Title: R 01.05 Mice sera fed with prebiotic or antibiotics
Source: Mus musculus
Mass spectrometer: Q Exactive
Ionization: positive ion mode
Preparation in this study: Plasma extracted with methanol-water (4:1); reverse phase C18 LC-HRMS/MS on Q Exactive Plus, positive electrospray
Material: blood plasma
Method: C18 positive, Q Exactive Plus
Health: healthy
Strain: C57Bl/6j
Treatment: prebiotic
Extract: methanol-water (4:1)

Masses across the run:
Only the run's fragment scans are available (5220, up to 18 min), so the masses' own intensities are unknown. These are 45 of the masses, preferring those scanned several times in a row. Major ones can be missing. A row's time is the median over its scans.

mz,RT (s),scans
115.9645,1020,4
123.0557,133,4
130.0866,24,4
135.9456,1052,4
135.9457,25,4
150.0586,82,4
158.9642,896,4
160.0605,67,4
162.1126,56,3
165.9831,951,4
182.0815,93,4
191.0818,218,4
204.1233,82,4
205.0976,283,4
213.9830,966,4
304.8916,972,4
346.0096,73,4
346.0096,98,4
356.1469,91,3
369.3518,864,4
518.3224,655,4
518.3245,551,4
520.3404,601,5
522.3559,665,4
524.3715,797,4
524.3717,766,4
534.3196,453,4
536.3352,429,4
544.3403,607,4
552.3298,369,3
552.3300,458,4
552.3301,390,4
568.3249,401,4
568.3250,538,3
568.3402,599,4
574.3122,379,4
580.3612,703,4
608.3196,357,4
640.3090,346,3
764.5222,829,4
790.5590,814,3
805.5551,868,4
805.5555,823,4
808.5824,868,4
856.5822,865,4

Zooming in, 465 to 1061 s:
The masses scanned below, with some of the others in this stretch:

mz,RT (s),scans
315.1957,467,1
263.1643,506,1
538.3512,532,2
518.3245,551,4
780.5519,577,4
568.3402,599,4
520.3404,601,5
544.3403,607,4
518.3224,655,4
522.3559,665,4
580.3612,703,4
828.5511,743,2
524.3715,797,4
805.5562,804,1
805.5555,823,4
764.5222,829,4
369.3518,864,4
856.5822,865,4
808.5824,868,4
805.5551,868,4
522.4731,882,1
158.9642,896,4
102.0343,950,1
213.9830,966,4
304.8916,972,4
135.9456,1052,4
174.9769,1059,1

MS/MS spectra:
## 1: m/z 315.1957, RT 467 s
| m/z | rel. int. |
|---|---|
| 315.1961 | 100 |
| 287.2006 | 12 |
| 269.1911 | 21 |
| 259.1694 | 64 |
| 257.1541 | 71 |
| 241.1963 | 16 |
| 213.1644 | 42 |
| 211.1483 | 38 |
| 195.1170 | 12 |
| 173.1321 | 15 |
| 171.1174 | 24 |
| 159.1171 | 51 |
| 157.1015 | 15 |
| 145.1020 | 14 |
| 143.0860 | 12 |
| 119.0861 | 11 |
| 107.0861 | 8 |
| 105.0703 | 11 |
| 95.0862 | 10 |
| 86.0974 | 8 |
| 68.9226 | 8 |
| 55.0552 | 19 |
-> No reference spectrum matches. No confident formula. Losses from the precursor: CH2O2 to 269.1911, C2H2O3 to 241.1963. By mass alone: 171.1174 C13H15+, 159.1171 C12H15+, 157.1015 C12H13+, 145.1020 C11H13+, 55.0552 C4H7+.

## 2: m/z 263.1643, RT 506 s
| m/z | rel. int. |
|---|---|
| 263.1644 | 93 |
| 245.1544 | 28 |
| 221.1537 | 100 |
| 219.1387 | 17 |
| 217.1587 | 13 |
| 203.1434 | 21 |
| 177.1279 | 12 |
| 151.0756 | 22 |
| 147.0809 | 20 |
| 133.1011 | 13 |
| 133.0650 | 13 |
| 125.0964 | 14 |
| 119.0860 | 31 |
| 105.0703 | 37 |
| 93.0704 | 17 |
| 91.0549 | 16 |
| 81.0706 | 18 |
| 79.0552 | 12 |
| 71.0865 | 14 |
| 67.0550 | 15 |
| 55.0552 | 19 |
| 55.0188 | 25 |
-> The ion is C16H23O3+. (p = 1.00)

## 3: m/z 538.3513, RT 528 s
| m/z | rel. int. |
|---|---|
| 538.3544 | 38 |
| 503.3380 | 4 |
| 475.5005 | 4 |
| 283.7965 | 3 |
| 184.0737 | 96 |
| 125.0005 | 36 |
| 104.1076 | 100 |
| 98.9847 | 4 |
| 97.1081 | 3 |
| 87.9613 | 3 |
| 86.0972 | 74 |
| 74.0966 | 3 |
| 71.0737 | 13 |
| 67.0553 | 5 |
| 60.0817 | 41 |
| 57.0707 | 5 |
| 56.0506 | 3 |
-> Probably LPC 18:1;O, C26H52NO8P, as [M+H]+. (p = 0.88)

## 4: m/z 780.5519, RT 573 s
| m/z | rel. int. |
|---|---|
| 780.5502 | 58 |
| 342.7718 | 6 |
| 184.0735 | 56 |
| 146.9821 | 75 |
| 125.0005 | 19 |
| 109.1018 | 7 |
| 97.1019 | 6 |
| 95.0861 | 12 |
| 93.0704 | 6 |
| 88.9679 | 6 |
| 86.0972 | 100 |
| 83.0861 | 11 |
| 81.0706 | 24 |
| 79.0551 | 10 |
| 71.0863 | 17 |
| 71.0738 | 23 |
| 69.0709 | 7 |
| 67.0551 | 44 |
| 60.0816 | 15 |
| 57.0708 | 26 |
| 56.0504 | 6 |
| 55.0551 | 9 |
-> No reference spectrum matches. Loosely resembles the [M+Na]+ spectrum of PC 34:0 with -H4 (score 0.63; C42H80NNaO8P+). No confident formula. By mass alone: 86.0972 C5H12N+, 81.0706 C6H9+, 71.0863 C5H11+, 67.0551 C5H7+, 57.0708 C4H9+.

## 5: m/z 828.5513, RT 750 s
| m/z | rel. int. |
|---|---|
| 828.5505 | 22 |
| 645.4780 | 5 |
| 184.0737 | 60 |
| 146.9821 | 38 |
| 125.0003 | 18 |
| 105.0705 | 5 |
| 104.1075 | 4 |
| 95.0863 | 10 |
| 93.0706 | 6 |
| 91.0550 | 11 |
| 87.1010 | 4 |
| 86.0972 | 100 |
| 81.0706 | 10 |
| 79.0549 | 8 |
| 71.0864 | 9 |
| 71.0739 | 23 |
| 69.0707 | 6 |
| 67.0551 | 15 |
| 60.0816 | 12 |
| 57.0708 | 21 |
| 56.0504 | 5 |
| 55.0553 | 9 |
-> C46H80NNaO8P+; most likely C46H80NO8P as [M+Na]+. No structure assigned. (p = 0.81) Class: Glycerophospholipids.

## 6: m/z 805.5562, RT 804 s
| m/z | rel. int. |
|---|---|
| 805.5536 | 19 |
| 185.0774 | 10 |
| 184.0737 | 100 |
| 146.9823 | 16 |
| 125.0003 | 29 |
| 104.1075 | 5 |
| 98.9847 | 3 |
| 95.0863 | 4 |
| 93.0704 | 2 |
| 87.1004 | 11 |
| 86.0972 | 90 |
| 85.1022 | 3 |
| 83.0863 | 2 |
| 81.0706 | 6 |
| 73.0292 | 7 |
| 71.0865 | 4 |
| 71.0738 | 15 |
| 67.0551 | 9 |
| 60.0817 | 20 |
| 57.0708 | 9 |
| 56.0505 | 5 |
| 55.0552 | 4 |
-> Lipid PC 38:7 (C46H78NO8P, [M+H]+); chains and positions are not fixed. What was isolated is the M+1 isotope of that ion. (p = 0.91)

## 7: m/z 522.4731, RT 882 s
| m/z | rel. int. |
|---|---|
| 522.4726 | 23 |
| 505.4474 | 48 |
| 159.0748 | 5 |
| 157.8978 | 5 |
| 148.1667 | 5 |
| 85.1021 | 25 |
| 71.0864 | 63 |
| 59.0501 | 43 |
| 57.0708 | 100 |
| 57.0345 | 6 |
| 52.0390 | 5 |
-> C29H64NO6+; most likely C29H60O6 as [M+NH4]+. No structure assigned. (p = 0.79)

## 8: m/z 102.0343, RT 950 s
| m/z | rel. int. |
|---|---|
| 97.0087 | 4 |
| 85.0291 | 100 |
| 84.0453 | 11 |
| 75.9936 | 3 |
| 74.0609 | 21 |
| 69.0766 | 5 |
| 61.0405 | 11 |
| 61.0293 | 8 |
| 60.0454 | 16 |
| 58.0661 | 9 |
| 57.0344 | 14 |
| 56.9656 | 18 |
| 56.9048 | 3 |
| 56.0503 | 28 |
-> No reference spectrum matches. No confident formula.

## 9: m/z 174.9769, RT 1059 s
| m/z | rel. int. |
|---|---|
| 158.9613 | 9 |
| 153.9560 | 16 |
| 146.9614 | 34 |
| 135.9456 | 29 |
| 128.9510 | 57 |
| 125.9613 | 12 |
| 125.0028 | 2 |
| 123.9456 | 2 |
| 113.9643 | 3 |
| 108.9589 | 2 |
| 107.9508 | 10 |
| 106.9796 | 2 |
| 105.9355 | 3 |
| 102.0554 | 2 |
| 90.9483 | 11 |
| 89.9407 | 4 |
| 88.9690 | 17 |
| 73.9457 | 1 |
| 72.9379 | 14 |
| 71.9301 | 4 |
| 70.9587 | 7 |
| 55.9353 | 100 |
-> Reads as inorganic or metal-containing ion. (p = 0.80)

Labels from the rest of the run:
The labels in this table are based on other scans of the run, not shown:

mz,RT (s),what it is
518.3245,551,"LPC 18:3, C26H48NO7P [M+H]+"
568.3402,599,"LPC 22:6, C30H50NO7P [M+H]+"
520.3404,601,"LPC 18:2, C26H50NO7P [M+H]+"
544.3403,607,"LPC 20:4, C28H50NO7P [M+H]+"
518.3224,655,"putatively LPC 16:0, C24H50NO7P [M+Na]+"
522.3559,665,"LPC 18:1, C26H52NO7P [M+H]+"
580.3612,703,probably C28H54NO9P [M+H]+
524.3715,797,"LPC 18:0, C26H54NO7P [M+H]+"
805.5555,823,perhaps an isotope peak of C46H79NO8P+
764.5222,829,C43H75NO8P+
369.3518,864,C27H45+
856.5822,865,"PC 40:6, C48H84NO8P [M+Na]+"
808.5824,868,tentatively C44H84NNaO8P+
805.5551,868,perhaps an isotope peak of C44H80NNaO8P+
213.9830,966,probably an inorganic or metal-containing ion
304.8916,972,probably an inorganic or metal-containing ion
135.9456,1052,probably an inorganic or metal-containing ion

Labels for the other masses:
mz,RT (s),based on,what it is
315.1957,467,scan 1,no label
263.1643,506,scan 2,C16H23O3+
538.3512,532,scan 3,"likely LPC 18:1;O, C26H52NO8P [M+H]+"
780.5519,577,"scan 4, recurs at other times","no label (perhaps background, or a peak's tail)"
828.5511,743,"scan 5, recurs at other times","probably C46H80NO8P [M+Na]+ (perhaps background, or a peak's tail)"
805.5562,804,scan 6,perhaps an isotope peak of C46H79NO8P+
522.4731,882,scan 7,probably C29H60O6 [M+NH4]+
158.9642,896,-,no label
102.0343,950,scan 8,no label
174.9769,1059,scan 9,probably an inorganic or metal-containing ion